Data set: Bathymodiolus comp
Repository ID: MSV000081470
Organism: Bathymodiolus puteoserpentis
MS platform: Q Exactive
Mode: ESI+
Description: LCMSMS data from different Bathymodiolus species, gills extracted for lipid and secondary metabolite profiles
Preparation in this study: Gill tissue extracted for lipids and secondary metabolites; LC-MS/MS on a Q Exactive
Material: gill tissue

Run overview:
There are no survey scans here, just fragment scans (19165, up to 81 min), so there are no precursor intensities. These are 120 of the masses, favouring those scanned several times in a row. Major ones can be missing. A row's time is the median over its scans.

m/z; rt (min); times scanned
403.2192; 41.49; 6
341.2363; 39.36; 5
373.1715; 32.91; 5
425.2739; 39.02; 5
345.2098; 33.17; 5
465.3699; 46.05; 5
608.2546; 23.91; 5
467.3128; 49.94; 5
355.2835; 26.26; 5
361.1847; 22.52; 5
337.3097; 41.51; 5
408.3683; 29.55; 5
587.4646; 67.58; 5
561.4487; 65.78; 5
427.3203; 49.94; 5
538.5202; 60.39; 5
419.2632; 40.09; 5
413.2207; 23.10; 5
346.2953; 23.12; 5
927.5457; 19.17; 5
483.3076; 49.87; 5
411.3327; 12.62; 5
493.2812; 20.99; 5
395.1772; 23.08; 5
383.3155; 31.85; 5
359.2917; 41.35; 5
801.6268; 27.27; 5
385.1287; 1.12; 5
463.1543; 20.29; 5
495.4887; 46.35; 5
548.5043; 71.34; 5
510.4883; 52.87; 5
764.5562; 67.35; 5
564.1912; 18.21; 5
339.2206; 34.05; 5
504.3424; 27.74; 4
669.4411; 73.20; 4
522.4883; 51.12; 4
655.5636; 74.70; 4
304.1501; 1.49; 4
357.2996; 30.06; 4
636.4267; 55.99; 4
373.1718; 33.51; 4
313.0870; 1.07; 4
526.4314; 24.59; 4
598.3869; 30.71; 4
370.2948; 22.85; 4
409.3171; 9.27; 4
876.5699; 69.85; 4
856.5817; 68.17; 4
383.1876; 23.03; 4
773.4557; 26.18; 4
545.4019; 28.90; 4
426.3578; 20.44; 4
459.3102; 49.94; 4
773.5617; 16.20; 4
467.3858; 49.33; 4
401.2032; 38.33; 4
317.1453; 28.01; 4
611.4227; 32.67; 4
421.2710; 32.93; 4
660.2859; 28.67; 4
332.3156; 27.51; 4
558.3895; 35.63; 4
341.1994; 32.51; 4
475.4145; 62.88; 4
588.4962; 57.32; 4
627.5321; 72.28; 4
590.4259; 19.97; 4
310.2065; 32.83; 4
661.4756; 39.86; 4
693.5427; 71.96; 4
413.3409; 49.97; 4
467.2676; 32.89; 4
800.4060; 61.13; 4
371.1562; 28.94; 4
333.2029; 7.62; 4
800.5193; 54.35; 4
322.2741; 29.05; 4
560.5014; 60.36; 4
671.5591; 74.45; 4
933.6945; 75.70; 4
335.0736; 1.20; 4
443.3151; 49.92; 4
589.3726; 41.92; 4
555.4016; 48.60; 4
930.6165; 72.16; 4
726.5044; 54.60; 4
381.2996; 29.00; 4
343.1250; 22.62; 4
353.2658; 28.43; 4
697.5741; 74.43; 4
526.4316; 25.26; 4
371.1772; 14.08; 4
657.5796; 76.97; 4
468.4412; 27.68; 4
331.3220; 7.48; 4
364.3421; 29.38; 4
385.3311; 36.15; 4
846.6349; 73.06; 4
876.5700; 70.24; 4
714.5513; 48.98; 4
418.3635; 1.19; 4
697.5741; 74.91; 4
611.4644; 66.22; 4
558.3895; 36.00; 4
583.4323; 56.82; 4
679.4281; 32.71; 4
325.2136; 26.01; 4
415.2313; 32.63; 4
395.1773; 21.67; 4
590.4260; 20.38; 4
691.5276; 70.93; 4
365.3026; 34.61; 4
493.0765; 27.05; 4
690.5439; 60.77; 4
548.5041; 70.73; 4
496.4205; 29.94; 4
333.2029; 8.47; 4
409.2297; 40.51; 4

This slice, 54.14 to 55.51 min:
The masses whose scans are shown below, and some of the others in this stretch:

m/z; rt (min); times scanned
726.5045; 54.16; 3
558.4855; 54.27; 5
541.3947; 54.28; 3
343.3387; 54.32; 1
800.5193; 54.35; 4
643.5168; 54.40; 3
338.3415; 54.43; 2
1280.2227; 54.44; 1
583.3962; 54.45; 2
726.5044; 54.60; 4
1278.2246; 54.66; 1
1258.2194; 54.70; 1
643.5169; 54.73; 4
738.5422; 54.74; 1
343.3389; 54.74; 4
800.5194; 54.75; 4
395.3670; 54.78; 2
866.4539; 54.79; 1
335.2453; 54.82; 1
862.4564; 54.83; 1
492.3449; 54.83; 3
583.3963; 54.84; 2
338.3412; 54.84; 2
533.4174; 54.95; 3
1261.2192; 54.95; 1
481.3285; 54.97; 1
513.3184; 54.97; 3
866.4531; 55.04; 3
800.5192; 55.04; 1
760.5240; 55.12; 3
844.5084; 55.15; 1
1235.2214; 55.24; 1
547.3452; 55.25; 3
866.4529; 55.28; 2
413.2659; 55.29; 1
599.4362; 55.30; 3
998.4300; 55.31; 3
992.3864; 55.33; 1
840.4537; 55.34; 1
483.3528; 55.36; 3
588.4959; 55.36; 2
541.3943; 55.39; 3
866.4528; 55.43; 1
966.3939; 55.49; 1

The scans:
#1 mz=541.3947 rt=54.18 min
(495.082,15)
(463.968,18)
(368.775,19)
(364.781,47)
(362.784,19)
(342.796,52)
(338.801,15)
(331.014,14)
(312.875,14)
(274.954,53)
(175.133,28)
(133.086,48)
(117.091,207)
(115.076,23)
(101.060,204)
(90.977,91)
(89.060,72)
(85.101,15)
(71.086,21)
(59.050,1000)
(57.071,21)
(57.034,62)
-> Tentatively PPG (9), CC(O)COC(C)COC(C)COC(C)COC(C)COC(C)COC(C)COC(C)COC(C)CO (C27H56O10, [M+H]+).
Structure candidates for C27H56O10 [M+H]+, most likely first: PPG (9), CC(O)COC(C)COC(C)COC(C)COC(C)COC(C)COC(C)COC(C)COC(C)CO (0.63); something else (0.37)
Fragment ions: 133.086 C6H13O3+; 117.091 C6H13O2+; 101.060 C5H9O2+; 89.060 C4H9O2+; 59.050 C3H7O+; 57.034 C3H5O+

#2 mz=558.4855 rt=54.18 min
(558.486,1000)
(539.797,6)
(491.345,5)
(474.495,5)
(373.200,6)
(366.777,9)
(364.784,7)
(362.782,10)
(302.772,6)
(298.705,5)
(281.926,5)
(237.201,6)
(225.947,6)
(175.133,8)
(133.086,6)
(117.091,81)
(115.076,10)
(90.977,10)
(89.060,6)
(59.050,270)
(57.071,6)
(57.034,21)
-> Probably Cer 34:2;O2, C34H65NO3, as [M+Na]+. This ion alone may not settle the call.
Fragment ions: 558.486 precursor; 117.091 C6H13O2+; 59.050 C3H7O+; 57.034 C3H5O+

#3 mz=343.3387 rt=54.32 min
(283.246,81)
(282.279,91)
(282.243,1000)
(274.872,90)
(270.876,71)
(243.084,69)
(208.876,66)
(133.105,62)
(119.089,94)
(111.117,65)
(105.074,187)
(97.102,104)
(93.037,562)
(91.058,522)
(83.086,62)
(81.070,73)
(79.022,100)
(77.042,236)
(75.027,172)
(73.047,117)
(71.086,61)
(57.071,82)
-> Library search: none. Formula: undetermined. Small ions: 111.117 C8H15+, 97.102 C7H13+, 83.086 C6H11+, 81.070 C6H9+, 71.086 C5H11+.

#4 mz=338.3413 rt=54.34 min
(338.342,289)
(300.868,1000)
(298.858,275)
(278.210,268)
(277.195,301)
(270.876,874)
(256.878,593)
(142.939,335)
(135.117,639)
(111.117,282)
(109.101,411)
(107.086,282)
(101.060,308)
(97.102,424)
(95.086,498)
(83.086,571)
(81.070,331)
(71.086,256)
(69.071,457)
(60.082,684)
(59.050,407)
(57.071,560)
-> Composition C22H44NO+; not identified further. May be an in-source fragment.
Fragment ions: 338.342 precursor; 135.117 C10H15+; 111.117 C8H15+; 109.101 C8H13+; 107.086 C8H11+; 97.102 C7H13+; 95.086 C7H11+; 83.086 C6H11+; 81.070 C6H9+; 71.086 C5H11+; 69.071 C5H9+; 60.082 C3H10N+; 59.050 C3H7O+; 57.071 C4H9+

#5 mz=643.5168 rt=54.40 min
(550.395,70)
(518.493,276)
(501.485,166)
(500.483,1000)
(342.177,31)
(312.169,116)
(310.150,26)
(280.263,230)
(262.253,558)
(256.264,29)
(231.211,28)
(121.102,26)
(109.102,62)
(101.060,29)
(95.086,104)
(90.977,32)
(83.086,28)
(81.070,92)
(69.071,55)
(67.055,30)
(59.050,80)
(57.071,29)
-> Tentatively CCCCCCCCCC=CCCC=CC(O)C(COP(=O)(O)CCN)NC(=O)CCCCCCCCCCCCCCC or a related isomer (C36H71N2O5P, [M+H]+).
Structure candidates for C36H71N2O5P [M+H]+, most likely first: CCCCCCCCCC=CCCC=CC(O)C(COP(=O)(O)CCN)NC(=O)CCCCCCCCCCCCCCC (0.38); something else (0.62)
Fragment ions: 518.493 C34H64NO2+; 500.483 C34H62NO+; 280.263 C18H34NO+; 262.253 C18H32N+; 109.102 C8H13+; 95.086 C7H11+; 81.070 C6H9+; 69.071 C5H9+; 59.050 C3H7O+

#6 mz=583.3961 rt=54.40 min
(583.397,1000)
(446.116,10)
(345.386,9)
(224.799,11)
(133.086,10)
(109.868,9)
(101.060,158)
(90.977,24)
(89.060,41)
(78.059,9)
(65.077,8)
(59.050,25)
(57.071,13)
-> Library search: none. Ranked ion formulas (unconfirmed): C29H60O9P+, score 0.47. Small ions: 133.086 C6H13O3+, 101.060 C5H9O2+, 89.060 C4H9O2+, 59.050 C3H7O+, 57.071 C4H9+.

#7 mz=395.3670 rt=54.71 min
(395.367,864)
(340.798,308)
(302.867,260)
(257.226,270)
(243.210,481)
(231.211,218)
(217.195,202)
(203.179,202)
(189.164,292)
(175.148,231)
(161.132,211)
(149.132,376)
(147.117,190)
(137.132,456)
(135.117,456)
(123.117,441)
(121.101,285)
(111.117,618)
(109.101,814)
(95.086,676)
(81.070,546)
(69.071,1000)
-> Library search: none. Formula: undetermined. Small ions: 147.117 C11H15+, 137.132 C10H17+, 135.117 C10H15+, 123.117 C9H15+, 121.101 C9H13+, 111.117 C8H15+, 109.101 C8H13+, 95.086 C7H11+, 81.070 C6H9+, 69.071 C5H9+.

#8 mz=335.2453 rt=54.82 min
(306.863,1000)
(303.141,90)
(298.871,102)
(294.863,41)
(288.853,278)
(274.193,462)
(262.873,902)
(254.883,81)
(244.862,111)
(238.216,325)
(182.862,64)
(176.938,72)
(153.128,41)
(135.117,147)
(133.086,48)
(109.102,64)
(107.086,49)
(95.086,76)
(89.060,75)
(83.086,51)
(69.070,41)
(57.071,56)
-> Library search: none. Formula: undetermined. Small ions: 135.117 C10H15+, 109.102 C8H13+, 95.086 C7H11+, 89.060 C4H9O2+, 83.086 C6H11+.

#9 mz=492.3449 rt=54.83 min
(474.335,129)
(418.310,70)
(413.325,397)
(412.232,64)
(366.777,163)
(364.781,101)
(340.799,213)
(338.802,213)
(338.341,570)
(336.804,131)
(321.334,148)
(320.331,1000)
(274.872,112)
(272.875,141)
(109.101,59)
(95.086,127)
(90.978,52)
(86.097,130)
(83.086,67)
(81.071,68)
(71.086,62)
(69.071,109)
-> Probably LPE O-20:2, C25H50NO6P, as [M+H]+.

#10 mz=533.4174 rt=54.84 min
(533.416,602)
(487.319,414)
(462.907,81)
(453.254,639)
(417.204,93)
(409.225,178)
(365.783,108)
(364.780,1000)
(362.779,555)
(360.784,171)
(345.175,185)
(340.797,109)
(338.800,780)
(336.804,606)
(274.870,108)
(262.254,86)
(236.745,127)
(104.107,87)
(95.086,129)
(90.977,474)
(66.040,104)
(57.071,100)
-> Composition C31H58NaO5+; not identified further. This scan alone may not settle the call.

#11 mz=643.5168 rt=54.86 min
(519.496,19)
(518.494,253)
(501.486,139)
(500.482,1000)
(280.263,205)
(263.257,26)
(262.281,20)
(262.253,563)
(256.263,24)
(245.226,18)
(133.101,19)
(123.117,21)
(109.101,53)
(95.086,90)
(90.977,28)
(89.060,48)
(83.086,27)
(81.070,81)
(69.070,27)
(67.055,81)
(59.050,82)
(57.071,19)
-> Tentatively CCCCCCCCCC=CCCC=CC(O)C(COP(=O)(O)CCN)NC(=O)CCCCCCCCCCCCCCC or a related isomer (C36H71N2O5P, [M+H]+). Class: Sphingolipids.
Structure candidates for C36H71N2O5P [M+H]+, most likely first: CCCCCCCCCC=CCCC=CC(O)C(COP(=O)(O)CCN)NC(=O)CCCCCCCCCCCCCCC (0.38); something else (0.62)
Fragment ions: 518.494 C34H64NO2+; 500.482 C34H62NO+; 280.263 C18H34NO+; 262.253 C18H32N+; 109.101 C8H13+; 95.086 C7H11+; 81.070 C6H9+; 67.055 C5H7+; 59.050 C3H7O+

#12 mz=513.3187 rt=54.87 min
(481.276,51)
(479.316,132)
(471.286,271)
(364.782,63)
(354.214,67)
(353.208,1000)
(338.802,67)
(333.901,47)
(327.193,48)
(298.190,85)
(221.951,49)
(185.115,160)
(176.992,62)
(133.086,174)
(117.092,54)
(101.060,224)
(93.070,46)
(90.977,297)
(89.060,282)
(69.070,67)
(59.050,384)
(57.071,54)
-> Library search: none. Formula: undetermined. Small ions: 133.086 C6H13O3+, 117.092 C6H13O2+, 101.060 C5H9O2+, 89.060 C4H9O2+, 69.070 C5H9+, 57.071 C4H9+.

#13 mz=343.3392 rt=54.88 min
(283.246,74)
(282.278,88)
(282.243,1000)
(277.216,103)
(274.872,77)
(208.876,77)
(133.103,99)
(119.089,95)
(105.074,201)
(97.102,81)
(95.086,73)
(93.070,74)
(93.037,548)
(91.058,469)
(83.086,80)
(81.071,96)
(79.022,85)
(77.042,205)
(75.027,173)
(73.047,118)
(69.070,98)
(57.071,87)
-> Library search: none. Formula: undetermined. Small ions: 97.102 C7H13+, 95.086 C7H11+, 93.070 C7H9+, 83.086 C6H11+, 81.071 C6H9+, 69.070 C5H9+.

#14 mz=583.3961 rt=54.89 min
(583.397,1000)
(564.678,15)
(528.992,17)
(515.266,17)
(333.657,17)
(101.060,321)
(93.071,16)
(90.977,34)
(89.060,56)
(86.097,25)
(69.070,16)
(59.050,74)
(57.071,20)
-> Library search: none. Formula: undetermined. Small ions: 101.060 C5H9O2+, 89.060 C4H9O2+, 86.097 C5H12N+, 69.070 C5H9+, 59.050 C3H7O+.

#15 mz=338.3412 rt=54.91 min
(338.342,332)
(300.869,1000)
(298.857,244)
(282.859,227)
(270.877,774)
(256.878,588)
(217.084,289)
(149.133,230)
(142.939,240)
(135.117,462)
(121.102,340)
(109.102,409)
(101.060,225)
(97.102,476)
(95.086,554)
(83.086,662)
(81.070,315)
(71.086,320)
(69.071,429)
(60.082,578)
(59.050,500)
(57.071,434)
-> Composition C22H44NO+; not identified further. May be an in-source fragment.
Fragment ions: 338.342 precursor; 149.133 C11H17+; 135.117 C10H15+; 121.102 C9H13+; 109.102 C8H13+; 97.102 C7H13+; 95.086 C7H11+; 83.086 C6H11+; 81.070 C6H9+; 71.086 C5H11+; 69.071 C5H9+; 60.082 C3H10N+; 59.050 C3H7O+; 57.071 C4H9+

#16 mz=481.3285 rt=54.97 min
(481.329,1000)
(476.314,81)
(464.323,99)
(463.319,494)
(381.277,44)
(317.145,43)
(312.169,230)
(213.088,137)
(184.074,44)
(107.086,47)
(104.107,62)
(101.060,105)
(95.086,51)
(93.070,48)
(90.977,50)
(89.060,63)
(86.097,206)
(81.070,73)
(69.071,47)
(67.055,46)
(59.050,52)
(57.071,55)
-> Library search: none. Ranked ion formulas (unconfirmed): C26H45N2O6+, score 0.34. Neutral losses: H2O to 463.319. Small ions: 107.086 C8H11+, 104.107 C5H14NO+, 101.060 C5H9O2+, 95.086 C7H11+, 93.070 C7H9+, 89.060 C4H9O2+, 86.097 C5H12N+, 81.070 C6H9+, 69.071 C5H9+, 67.055 C5H7+, 59.050 C3H7O+, 57.071 C4H9+.

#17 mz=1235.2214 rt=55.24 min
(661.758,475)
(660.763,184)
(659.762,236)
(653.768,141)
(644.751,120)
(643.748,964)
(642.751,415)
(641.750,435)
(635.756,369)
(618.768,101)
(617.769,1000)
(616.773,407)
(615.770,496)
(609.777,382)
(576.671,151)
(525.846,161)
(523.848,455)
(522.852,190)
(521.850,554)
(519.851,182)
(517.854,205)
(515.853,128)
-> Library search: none. Formula: undetermined.

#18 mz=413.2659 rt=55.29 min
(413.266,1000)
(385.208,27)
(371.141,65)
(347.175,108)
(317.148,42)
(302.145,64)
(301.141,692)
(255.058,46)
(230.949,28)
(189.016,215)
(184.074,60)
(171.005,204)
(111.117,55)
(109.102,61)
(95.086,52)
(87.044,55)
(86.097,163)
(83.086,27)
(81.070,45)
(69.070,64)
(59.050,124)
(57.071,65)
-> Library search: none. Formula: undetermined. Small ions: 111.117 C8H15+, 109.102 C8H13+, 95.086 C7H11+, 87.044 C4H7O2+, 86.097 C5H12N+, 81.070 C6H9+, 69.070 C5H9+.

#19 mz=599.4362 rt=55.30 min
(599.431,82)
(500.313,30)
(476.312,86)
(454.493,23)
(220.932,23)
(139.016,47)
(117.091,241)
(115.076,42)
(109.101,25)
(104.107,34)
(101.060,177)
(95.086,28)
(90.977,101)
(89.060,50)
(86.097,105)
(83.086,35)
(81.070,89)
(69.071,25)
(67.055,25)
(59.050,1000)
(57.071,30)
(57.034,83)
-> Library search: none. Formula: undetermined. Small ions: 117.091 C6H13O2+, 101.060 C5H9O2+, 89.060 C4H9O2+, 86.097 C5H12N+, 81.070 C6H9+, 57.034 C3H5O+.

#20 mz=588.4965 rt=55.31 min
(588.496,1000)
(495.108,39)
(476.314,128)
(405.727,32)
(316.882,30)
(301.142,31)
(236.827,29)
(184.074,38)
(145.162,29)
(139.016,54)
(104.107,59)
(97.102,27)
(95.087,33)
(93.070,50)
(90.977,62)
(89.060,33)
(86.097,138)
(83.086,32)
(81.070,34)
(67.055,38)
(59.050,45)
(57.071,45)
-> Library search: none. Formula: undetermined. Small ions: 104.107 C5H14NO+, 97.102 C7H13+, 93.070 C7H9+, 89.060 C4H9O2+, 86.097 C5H12N+, 83.086 C6H11+, 81.070 C6H9+, 67.055 C5H7+, 59.050 C3H7O+, 57.071 C4H9+.

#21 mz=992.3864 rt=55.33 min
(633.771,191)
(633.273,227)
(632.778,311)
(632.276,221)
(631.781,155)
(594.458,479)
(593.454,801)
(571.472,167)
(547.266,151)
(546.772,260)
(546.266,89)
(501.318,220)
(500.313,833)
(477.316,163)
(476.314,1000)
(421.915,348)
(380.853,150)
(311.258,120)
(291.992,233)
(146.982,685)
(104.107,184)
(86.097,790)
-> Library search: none. Formula: undetermined. Small ions: 104.107 C5H14NO+, 86.097 C5H12N+.

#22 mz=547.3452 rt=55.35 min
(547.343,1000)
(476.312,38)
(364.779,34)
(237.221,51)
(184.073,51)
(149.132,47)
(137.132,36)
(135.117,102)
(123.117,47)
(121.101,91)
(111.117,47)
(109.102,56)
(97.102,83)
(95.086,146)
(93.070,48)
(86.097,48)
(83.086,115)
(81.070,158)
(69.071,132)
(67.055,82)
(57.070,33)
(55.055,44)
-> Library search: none. Formula: undetermined. Small ions: 135.117 C10H15+, 121.101 C9H13+, 111.117 C8H15+, 109.102 C8H13+, 97.102 C7H13+, 95.086 C7H11+, 93.070 C7H9+, 86.097 C5H12N+, 83.086 C6H11+, 81.070 C6H9+, 69.071 C5H9+, 67.055 C5H7+, 57.070 C4H9+, 55.055 C4H7+.

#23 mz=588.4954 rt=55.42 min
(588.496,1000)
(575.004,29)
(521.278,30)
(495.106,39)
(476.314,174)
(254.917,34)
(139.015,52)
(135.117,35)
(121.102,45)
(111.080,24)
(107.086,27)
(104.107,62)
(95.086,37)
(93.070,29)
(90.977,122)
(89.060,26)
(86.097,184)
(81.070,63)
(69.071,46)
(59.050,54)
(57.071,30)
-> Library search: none. Formula: undetermined. Small ions: 121.102 C9H13+, 111.080 C7H11O+, 107.086 C8H11+, 104.107 C5H14NO+, 95.086 C7H11+, 93.070 C7H9+, 89.060 C4H9O2+, 86.097 C5H12N+, 81.070 C6H9+, 69.071 C5H9+, 59.050 C3H7O+.

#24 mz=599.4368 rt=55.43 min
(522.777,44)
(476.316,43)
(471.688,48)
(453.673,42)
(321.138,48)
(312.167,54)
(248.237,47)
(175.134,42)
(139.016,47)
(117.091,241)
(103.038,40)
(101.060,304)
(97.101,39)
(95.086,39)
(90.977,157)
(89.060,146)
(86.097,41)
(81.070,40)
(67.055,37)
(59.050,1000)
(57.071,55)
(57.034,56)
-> Tentatively CC(O)COC(C)COC(C)COC(C)COC(C)COCC(C)OCC(C)OCC(C)OCC(C)OCC(C)O or a related isomer (C30H62O11, [M+H]+). Class: Organooxygen compounds.
Fragment ions: 175.134 C9H19O3+; 117.091 C6H13O2+; 103.038 C4H7O3+; 101.060 C5H9O2+; 89.060 C4H9O2+; 81.070 C6H9+; 59.050 C3H7O+; 57.071 C4H9+; 57.034 C3H5O+

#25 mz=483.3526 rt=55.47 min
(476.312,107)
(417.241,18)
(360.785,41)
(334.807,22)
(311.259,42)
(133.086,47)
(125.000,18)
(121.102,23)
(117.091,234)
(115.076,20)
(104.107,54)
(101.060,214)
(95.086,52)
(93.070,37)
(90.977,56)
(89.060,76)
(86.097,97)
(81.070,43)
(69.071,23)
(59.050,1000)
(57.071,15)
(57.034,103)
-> [M+H]+ of C24H50O9; probably PPG (8), CC(O)COC(C)COC(C)COC(C)COC(C)COC(C)COC(C)COC(C)CO or a near isomer.
Structure candidates for C24H50O9 [M+H]+, most likely first: PPG (8), CC(O)COC(C)COC(C)COC(C)COC(C)COC(C)COC(C)COC(C)CO (0.13); CC(O)COC(C)COC(C)COC(C)COCC(C)OCC(C)OCC(C)OCC(C)O (0.08); something else (0.79)
Fragment ions: 133.086 C6H13O3+; 117.091 C6H13O2+; 101.060 C5H9O2+; 95.086 C7H11+; 89.060 C4H9O2+; 81.070 C6H9+; 59.050 C3H7O+; 57.034 C3H5O+

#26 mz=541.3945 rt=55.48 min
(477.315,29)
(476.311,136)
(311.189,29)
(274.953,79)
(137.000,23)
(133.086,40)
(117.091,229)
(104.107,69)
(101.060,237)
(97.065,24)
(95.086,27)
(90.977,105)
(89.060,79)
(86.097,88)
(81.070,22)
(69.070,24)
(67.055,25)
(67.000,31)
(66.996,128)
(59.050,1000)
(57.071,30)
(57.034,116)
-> Likely PPG (9), CC(O)COC(C)COC(C)COC(C)COC(C)COC(C)COC(C)COC(C)COC(C)CO (C27H56O10, [M+H]+).
Structure candidates for C27H56O10 [M+H]+, most likely first: PPG (9), CC(O)COC(C)COC(C)COC(C)COC(C)COC(C)COC(C)COC(C)COC(C)CO (0.71); something else (0.29)
Fragment ions: 133.086 C6H13O3+; 117.091 C6H13O2+; 101.060 C5H9O2+; 89.060 C4H9O2+ (piece *COC(C)CO); 59.050 C3H7O+; 57.034 C3H5O+

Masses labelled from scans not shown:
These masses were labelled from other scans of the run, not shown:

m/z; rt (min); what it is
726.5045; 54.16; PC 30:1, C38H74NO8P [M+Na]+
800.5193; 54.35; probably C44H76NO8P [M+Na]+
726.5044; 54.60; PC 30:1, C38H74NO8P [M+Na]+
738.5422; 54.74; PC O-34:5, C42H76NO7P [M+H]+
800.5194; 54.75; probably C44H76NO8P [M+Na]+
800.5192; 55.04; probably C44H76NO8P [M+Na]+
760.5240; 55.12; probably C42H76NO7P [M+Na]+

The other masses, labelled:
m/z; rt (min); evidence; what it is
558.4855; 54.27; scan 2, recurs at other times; likely Cer 34:2;O2, C34H65NO3 [M+Na]+ (perhaps background, or a peak's tail)
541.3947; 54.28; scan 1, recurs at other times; tentatively PPG (9), C27H56O10 [M+H]+, usually a lab contaminant (perhaps background, or a peak's tail)
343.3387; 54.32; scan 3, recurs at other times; not assigned (perhaps background, or a peak's tail)
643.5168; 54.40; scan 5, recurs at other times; tentatively CCCCCCCCCC=CCCC=CC(O)C(COP(=O)(O)CCN)NC(=O)CCCCCCCCCCCCCCC or an isomer, C36H71N2O5P [M+H]+ (perhaps background, or a peak's tail)
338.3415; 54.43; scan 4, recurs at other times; C22H44NO+ (perhaps background, or a peak's tail)
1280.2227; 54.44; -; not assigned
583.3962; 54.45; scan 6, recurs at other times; not assigned (perhaps background, or a peak's tail)
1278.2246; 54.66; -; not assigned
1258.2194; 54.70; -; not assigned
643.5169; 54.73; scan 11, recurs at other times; tentatively CCCCCCCCCC=CCCC=CC(O)C(COP(=O)(O)CCN)NC(=O)CCCCCCCCCCCCCCC or an isomer, C36H71N2O5P [M+H]+ (perhaps background, or a peak's tail)
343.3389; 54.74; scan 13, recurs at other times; not assigned (perhaps background, or a peak's tail)
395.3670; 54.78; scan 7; not assigned
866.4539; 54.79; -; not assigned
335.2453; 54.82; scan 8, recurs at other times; not assigned (perhaps background, or a peak's tail)
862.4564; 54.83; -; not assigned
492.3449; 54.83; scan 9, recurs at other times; likely LPE O-20:2, C25H50NO6P [M+H]+ (perhaps background, or a peak's tail)
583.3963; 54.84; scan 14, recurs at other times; not assigned (perhaps background, or a peak's tail)
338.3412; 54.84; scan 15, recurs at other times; C22H44NO+ (perhaps background, or a peak's tail)
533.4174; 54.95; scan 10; probably C31H58NaO5+
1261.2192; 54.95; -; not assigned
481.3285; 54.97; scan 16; not assigned
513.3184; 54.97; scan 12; not assigned
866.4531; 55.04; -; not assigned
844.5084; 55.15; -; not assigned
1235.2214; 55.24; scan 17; not assigned
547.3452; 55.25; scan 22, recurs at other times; not assigned (perhaps background, or a peak's tail)
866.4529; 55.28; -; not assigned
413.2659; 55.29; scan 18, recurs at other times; not assigned (perhaps background, or a peak's tail)
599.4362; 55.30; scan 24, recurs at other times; tentatively CC(O)COC(C)COC(C)COC(C)COC(C)COCC(C)OCC(C)OCC(C)OCC(C)OCC(C)O or an isomer, C30H62O11 [M+H]+, usually a lab contaminant (perhaps background, or a peak's tail)
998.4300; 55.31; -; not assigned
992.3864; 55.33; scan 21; not assigned
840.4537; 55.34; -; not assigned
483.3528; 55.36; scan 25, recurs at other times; likely PPG (8) or an isomer, C24H50O9 [M+H]+, usually a lab contaminant (perhaps background, or a peak's tail)
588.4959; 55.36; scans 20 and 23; not assigned
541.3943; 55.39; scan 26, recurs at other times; likely PPG (9), C27H56O10 [M+H]+, usually a lab contaminant (perhaps background, or a peak's tail)
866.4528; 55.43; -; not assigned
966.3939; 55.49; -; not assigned